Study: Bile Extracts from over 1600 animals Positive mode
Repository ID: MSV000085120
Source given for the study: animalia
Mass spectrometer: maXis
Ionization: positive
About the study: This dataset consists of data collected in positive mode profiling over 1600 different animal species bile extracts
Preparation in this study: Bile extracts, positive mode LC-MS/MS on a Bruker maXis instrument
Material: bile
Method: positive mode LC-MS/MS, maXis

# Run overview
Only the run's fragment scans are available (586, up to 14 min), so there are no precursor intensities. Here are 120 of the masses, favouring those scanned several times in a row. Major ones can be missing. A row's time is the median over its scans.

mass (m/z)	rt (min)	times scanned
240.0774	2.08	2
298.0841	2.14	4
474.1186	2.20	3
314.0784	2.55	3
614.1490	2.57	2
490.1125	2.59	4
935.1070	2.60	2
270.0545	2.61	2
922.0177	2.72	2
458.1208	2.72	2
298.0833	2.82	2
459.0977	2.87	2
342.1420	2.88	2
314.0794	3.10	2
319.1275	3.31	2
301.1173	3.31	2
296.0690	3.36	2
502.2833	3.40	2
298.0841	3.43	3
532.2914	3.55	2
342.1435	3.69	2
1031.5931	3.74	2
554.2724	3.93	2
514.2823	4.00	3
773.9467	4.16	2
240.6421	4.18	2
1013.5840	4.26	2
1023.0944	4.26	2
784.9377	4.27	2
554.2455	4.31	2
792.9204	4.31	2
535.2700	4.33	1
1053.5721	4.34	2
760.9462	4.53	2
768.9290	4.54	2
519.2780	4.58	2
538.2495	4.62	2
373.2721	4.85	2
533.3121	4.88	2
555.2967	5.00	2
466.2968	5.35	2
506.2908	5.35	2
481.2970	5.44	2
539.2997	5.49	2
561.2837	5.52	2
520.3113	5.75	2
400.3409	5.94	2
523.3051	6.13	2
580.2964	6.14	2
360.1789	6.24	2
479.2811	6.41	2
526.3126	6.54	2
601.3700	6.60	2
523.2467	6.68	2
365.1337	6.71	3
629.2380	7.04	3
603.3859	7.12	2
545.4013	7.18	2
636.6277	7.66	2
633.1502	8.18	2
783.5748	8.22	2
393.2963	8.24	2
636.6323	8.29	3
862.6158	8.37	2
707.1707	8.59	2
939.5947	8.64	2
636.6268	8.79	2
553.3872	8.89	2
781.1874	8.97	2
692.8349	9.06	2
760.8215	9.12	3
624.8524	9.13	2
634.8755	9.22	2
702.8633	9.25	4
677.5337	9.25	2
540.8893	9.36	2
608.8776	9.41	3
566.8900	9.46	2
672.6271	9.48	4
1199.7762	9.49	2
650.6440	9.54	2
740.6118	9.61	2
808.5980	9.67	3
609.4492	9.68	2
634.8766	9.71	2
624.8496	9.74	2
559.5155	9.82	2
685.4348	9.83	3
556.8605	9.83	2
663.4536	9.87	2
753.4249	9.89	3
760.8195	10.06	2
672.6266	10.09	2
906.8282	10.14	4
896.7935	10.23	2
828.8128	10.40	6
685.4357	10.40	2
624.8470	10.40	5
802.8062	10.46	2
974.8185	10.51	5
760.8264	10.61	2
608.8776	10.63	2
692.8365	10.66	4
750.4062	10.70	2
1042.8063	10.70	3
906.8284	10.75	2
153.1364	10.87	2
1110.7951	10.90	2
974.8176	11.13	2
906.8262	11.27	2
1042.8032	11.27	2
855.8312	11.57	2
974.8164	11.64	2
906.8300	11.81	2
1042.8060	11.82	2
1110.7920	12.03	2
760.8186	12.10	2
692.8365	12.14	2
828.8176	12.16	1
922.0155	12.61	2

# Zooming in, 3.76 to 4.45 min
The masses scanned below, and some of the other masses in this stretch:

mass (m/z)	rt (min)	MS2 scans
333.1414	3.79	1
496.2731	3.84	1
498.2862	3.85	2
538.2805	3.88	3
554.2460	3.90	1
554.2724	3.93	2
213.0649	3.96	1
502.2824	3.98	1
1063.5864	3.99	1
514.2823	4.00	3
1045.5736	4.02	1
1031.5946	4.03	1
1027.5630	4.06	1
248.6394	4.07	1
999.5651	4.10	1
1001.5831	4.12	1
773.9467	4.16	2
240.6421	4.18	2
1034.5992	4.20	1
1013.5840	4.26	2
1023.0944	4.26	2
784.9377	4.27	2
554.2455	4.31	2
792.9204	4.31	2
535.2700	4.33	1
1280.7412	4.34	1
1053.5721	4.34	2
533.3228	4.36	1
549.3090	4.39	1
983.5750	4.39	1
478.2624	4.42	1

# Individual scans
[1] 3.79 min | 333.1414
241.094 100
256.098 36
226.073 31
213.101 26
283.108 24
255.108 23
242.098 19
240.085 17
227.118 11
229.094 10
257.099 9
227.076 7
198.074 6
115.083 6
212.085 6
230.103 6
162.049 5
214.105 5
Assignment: Best ion formula, uncertain: C17H21N2O5+. Another ion of the same compound would help confirm this. Estimated probability 0.69.
Peak assignments:
- 283.108: C16H15N2O3+
- 256.098: C15H14NO3+ loss of C2H7NO2
- 241.094: C14H13N2O2+ loss of C3H8O3
- 240.085: C11H14NO5+ loss of C6H7N
- 230.103: C10H16NO5+
- 227.118: C14H15N2O+
- 213.101: C13H13N2O+
- 198.074: C9H12NO4+

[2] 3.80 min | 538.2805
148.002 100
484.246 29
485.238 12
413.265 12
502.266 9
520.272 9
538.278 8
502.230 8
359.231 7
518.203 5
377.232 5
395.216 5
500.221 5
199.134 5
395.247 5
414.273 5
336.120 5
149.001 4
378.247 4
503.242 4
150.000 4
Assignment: Likely formula C26H45NO7S ([M+Na]+, ion C26H45NNaO7S+). Estimated probability 0.95. Likely class: Steroids and steroid derivatives.
Candidates for C26H45NO7S [M+Na]+, with the chance of each:
- 0.10 taurohyocholic acid, CC(CCC(=O)NCCS(=O)(=O)O)C1CCC2C3C(O)C(O)C4CC(O)CCC4(C)C3CCC12C
- 0.08 Taurocholic acid, CC(CCC(=O)NCCS(=O)(=O)O)C1CCC2C3C(O)CC4CC(O)CCC4(C)C3CC(O)C12C
- 0.05 CC(CCC(=O)NCCS(=O)(=O)O)C1CCC2C3CC(O)C4CC(O)CCC4(C)C3CC(O)C12C
- 0.05 CC(CCC(=O)NCCS(=O)(=O)O)C1CCC2C3(O)CCC4CC(O)CCC4(C)C3CC(O)C12C
- 0.04 CC(CCC(=O)NCCS(=O)(=O)O)C1CCC2C3C(O)CC4CC(O)CCC4(C)C3(O)CCC12C
- 0.68 other
Peak assignments:
- 538.278: precursor
- 520.272: C26H43NNaO6S+ loss of H2O
- 336.120: C15H23NNaO4S+

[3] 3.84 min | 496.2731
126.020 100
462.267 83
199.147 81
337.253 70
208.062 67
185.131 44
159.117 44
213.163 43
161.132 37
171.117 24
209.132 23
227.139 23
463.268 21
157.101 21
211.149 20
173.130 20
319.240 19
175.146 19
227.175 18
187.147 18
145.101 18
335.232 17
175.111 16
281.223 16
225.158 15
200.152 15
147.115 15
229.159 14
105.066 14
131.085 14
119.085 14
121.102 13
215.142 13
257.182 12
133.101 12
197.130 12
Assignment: Likely CC(CCC(=O)NCCS(=O)(=O)O)C1CCC2C3C(O)CC4CC(O)CCC4(C)C3CC(=O)C12C or a close isomer (C26H43NO7S, [M+H-H2O]+). Estimated probability 0.75.
Peak assignments:
- 335.232: C24H31O+
- 281.223: C21H29+
- 215.142: C15H19O+
- 213.163: C16H21+
- 209.132: C16H17+
- 208.062: C7H14NO4S+
- 199.147: C15H19+
- 197.130: C15H17+
- 187.147: C14H19+
- 185.131: C14H17+
- 175.146: C13H19+
- 175.111: C12H15O+
- 173.130: C13H17+
- 171.117: C13H15+
- 161.132: C12H17+
- 159.117: C12H15+
- 157.101: C12H13+
- 147.115: C11H15+
- 145.101: C11H13+
- 133.101: C10H13+
- 131.085: C10H11+
- 126.020: C2H8NO3S+
- 121.102: C9H13+
- 119.085: C9H11+

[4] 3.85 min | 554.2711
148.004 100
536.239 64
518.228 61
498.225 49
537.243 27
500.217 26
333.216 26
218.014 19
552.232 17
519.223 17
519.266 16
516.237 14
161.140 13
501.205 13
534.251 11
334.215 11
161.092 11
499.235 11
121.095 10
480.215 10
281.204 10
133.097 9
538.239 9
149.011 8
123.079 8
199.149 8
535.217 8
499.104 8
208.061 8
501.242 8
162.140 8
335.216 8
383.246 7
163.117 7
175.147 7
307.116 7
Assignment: Likely formula C26H45NO8S ([M+Na]+, ion C26H45NNaO8S+). Estimated probability 0.82. Likely class: Steroids and steroid derivatives. A better scan would help confirm this.
Peak assignments:
- 538.239: C25H41NNaO8S+ loss of CH4
- 501.242: C23H42NaO8S+ loss of C3H3N
- 383.246: C18H39O6S+
- 335.216: C18H32NaO4+
- 333.216: C24H29O+
- 175.147: C13H19+
- 161.092: C9H14NaO+

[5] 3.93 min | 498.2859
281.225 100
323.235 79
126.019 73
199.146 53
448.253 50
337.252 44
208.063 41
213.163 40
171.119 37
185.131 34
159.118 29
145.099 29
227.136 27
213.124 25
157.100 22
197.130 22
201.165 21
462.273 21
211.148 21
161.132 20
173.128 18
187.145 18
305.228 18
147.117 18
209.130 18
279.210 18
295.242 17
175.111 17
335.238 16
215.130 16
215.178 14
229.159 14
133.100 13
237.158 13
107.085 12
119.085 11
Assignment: [M+H-H2O]+ of C26H45NO7S: Taurocholic acid, CC(CCC(=O)NCCS(=O)(=O)O)C1CCC2C3C(O)CC4CC(O)CCC4(C)C3CC(O)C12C, or an isomer much like it. Estimated probability 0.93. Likely class: Steroids and steroid derivatives.
Candidates for C26H45NO7S [M+H-H2O]+, with the chance of each:
- 0.48 Taurocholic acid, CC(CCC(=O)NCCS(=O)(=O)O)C1CCC2C3C(O)CC4CC(O)CCC4(C)C3CC(O)C12C
- 0.52 other
Peak assignments:
- 448.253: C25H38NO4S+
- 281.225: C21H29+
- 279.210: C18H31S+
- 215.178: C16H23+
- 213.163: C16H21+
- 213.124: C15H17O+
- 209.130: C16H17+
- 208.063: C7H14NO4S+
- 201.165: C12H25S+
- 199.146: C15H19+
- 197.130: C15H17+
- 185.131: C14H17+
- 175.111: C12H15O+
- 171.119: C10H19S+
- 161.132: C12H17+
- 159.118: C9H19S+
- 157.100: C12H13+
- 147.117: C11H15+
- 145.099: C11H13+
- 133.100: C10H13+
- 126.019: C5H4NO3+
- 119.085: C9H11+
- 107.085: C8H11+

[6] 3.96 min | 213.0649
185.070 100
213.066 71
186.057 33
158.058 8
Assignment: Tentatively 2-Amino-3H-phenoxazin-3-one, Nc1cc2nc3ccccc3oc-2cc1=O (C12H8N2O2, [M+H]+). A better scan would help confirm this. Estimated probability 0.54.
Candidates for C12H8N2O2 [M+H]+, with the chance of each:
- 0.54 2-Amino-3H-phenoxazin-3-one, Nc1cc2nc3ccccc3oc-2cc1=O
- 0.46 other
Peak assignments:
- 213.066: precursor
- 185.070: C11H9N2O+ loss of CO
- 158.058: C10H8NO+ loss of C2HNO

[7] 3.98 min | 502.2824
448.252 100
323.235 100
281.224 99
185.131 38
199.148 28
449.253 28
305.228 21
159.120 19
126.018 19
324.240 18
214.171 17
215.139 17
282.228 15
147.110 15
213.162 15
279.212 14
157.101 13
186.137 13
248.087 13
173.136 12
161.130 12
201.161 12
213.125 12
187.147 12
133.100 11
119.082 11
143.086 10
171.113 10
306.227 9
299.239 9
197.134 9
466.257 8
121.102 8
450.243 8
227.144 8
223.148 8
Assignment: [M+H]+ of C25H43NO7S; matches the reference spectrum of CC(CC(=O)NCCS(=O)(=O)O)C1CCC2C3C(O)CC4CC(O)CCC4(C)C3CC(O)C12C.
Peak assignments:
- 466.257: C25H40NO5S+ loss of 2 H2O
- 448.252: C25H38NO4S+ loss of 3 H2O
- 323.235: C23H31O+
- 213.162: C16H21+
- 213.125: C15H17O+
- 201.161: C15H21+
- 199.148: C15H19+
- 197.134: C12H21S+
- 187.147: C14H19+
- 185.131: C14H17+
- 173.136: C10H21S+
- 161.130: C12H17+
- 159.120: C9H19S+
- 157.101: C12H13+
- 133.100: C10H13+
- 126.018: C5H4NO3+

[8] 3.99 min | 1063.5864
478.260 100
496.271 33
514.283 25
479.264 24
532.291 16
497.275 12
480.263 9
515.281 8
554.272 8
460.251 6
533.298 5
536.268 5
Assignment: Likely formula C26H45NO8S ([2M+H]+, ion C52H91N2O16S2+). Estimated probability 0.82. Likely class: Steroids and steroid derivatives. Another ion of the same compound would help confirm this.

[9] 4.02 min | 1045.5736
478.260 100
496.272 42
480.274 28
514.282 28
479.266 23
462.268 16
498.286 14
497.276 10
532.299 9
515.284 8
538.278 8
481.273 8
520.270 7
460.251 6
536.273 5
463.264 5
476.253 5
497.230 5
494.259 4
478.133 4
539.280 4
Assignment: Best ion formula, uncertain: C52H89N2O15S2+. Another ion of the same compound would help confirm this. Estimated probability 0.55.

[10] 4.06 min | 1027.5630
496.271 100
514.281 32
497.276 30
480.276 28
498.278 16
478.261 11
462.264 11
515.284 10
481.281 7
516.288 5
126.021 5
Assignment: Best ion formula, uncertain: C52H87N2O14S2+. A better scan would help confirm this. Estimated probability 0.73.
Peak assignments:
- 126.021: C2H8NO3S+

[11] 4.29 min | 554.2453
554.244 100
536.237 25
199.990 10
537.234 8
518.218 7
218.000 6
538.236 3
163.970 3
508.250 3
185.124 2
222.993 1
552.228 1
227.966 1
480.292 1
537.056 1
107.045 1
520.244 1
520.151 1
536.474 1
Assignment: Neutral losses: H2O to 536.237, 2 H2O to 518.218.

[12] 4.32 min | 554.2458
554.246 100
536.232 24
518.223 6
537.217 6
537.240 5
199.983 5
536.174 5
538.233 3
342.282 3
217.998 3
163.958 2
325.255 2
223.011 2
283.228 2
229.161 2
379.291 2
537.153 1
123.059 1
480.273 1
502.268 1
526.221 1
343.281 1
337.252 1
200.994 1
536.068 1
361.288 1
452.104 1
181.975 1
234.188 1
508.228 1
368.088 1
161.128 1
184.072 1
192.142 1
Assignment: Neutral losses: NH3 to 537.217, H2O to 536.232, 2 H2O to 518.223.

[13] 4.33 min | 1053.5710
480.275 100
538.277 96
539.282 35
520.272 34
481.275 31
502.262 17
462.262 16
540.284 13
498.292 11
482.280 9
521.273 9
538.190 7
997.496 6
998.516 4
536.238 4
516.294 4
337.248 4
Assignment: The ion is C52H90N2NaO14S2+. Much of the strong signal is not assigned to this ion.

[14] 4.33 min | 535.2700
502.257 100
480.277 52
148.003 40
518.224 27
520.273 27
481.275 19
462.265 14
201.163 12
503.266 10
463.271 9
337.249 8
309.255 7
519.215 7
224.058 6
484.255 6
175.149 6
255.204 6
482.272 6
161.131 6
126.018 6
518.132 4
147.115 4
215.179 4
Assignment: The ion is C27H44NaO7S+. Another ion of the same compound would help confirm this. Much of the strong signal is not assigned to this ion.

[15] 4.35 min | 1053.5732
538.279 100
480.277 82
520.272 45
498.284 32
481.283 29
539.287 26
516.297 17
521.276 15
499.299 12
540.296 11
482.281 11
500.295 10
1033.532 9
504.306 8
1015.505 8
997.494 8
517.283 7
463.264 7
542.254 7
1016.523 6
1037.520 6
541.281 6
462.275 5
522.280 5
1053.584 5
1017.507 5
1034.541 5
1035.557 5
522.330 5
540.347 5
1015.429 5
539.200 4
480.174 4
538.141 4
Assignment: Best ion formula, uncertain: C52H90N2NaO14S2+. Much of the strong signal is not assigned to this ion.

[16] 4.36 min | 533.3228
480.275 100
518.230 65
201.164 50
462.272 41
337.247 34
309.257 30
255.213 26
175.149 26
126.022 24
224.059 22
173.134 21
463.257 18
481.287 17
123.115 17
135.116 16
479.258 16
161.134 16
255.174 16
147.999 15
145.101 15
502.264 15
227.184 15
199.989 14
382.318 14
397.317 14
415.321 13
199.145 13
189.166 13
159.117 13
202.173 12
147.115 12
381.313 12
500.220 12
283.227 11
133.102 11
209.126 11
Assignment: Best ion formula, uncertain: C26H49N2O7S+. Estimated probability 0.56.
Candidates for C26H45NO7S [M+NH4]+, with the chance of each:
- 0.10 CC(CCC(=O)NCCS(=O)(=O)O)C1CCC2C3(O)CCC4CC(O)CCC4(C)C3CC(O)C12C
- 0.05 CC(CCC(=O)NCCS(=O)(=O)O)C1CCC2C3CC(O)C4CC(O)CCC4(C)C3CC(O)C12C
- 0.04 Taurocholic acid, CC(CCC(=O)NCCS(=O)(=O)O)C1CCC2C3C(O)CC4CC(O)CCC4(C)C3CC(O)C12C
- 0.81 other
Peak assignments:
- 481.287: C22H45N2O7S+ loss of C4H4
- 480.275: C26H42NO5S+ loss of 2 H2O + NH3
- 463.257: C25H39N2O4S+
- 415.321: C24H47O3S+
- 283.227: C17H31O3+
- 255.213: C16H31S+
- 227.184: C14H27S+
- 224.059: C7H14NO5S+
- 209.126: C11H17N2O2+
- 189.166: C11H25S+
- 161.134: C9H21S+
- 159.117: C12H15+
- 147.115: C11H15+
- 145.101: C11H13+
- 135.116: C10H15+
- 126.022: C2H8NO3S+
- 123.115: C9H15+

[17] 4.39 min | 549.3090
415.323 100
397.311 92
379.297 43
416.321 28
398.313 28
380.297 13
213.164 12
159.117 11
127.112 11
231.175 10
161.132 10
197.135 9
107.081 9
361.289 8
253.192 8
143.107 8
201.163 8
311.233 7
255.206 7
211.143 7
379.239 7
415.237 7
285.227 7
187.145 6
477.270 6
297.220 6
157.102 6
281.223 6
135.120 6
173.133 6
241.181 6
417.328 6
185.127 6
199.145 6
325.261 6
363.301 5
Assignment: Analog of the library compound (CC(CCCC(C)(O)COS(=O)(=O)O)C1CCC2C3C(O)CC4CC(O)CCC4(C)C3CC(O)C12C); mass difference +15.9949, +O. Formula C27H48O9S, [M+H]+. The scaffold is a hypothesis.
Peak assignments:
- 477.270: C27H41O5S+
- 415.323: C24H47O3S+
- 397.311: C24H45O2S+
- 379.297: C24H43OS+
- 281.223: C21H29+
- 253.192: C19H25+
- 201.163: C15H21+
- 199.145: C15H19+
- 161.132: C12H17+
- 159.117: C12H15+
- 157.102: C12H13+

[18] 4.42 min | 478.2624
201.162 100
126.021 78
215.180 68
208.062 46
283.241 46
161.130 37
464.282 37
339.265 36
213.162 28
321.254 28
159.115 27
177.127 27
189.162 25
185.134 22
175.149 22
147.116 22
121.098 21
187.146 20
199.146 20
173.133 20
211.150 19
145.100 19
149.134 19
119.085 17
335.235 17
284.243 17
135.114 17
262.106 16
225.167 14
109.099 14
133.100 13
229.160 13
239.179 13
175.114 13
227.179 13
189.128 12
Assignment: The ion is C26H40NO5S+. Estimated probability 0.90. Likely class: Steroids and steroid derivatives.
Peak assignments:
- 339.265: C24H35O+
- 321.254: C24H33+
- 283.241: C21H31+
- 239.179: C18H23+
- 225.167: C14H25S+
- 213.162: C16H21+
- 208.062: C7H14NO4S+
- 201.162: C15H21+
- 199.146: C15H19+
- 189.162: C14H21+
- 187.146: C14H19+
- 177.127: C12H17O+
- 175.149: C10H23S+
- 175.114: C9H19OS+
- 173.133: C13H17+
- 161.130: C12H17+
- 159.115: C12H15+
- 149.134: C11H17+
- 147.116: C11H15+
- 145.100: C11H13+
- 135.114: C10H15+
- 133.100: C10H13+
- 126.021: C2H8NO3S+
- 119.085: C9H11+
- 109.099: C8H13+

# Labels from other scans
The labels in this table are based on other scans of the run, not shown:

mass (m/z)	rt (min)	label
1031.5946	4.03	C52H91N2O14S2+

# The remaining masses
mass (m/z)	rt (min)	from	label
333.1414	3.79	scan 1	tentatively C17H21N2O5+
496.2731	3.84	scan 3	likely CC(CCC(=O)NCCS(=O)(=O)O)C1CCC2C3C(O)CC4CC(O)CCC4(C)C3CC(=O)C12C or an isomer, C26H43NO7S [M+H-H2O]+
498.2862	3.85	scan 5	Taurocholic acid or an isomer, C26H45NO7S [M+H-H2O]+
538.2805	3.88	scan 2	probably C26H45NO7S [M+Na]+
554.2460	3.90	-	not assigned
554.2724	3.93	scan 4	probably C26H45NO8S [M+Na]+
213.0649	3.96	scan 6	tentatively 2-Amino-3H-phenoxazin-3-one, C12H8N2O2 [M+H]+
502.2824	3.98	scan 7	putatively CC(CC(=O)NCCS(=O)(=O)O)C1CCC2C3C(O)CC4CC(O)CCC4(C)C3CC(O)C12C, C25H43NO7S [M+H]+
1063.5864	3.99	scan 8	probably C26H45NO8S [2M+H]+
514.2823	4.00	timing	probably [M+H-H2O]+ of the molecule that gives 1063.5864 (C26H45NO8S)
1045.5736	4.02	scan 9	tentatively C52H89N2O15S2+
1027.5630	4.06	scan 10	tentatively C52H87N2O14S2+
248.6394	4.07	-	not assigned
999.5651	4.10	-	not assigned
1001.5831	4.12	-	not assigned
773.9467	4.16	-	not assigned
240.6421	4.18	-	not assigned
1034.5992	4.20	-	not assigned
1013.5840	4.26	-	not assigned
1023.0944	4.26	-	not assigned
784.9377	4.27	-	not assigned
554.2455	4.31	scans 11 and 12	not assigned
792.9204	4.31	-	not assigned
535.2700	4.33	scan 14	probably C27H44NaO7S+ (the spectrum may be mixed)
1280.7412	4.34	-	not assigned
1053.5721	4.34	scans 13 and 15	probably C52H90N2NaO14S2+ (the spectrum may be mixed)
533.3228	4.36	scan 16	tentatively C26H49N2O7S+
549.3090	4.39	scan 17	probably C27H48O9S [M+H]+
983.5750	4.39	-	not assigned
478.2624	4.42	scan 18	C26H40NO5S+

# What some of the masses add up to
- At 3.99 min, 2 masses probably come from one molecule, C26H45NO8S: 1063.5864 [2M+H]+ and 514.2823 [M+H-H2O]+.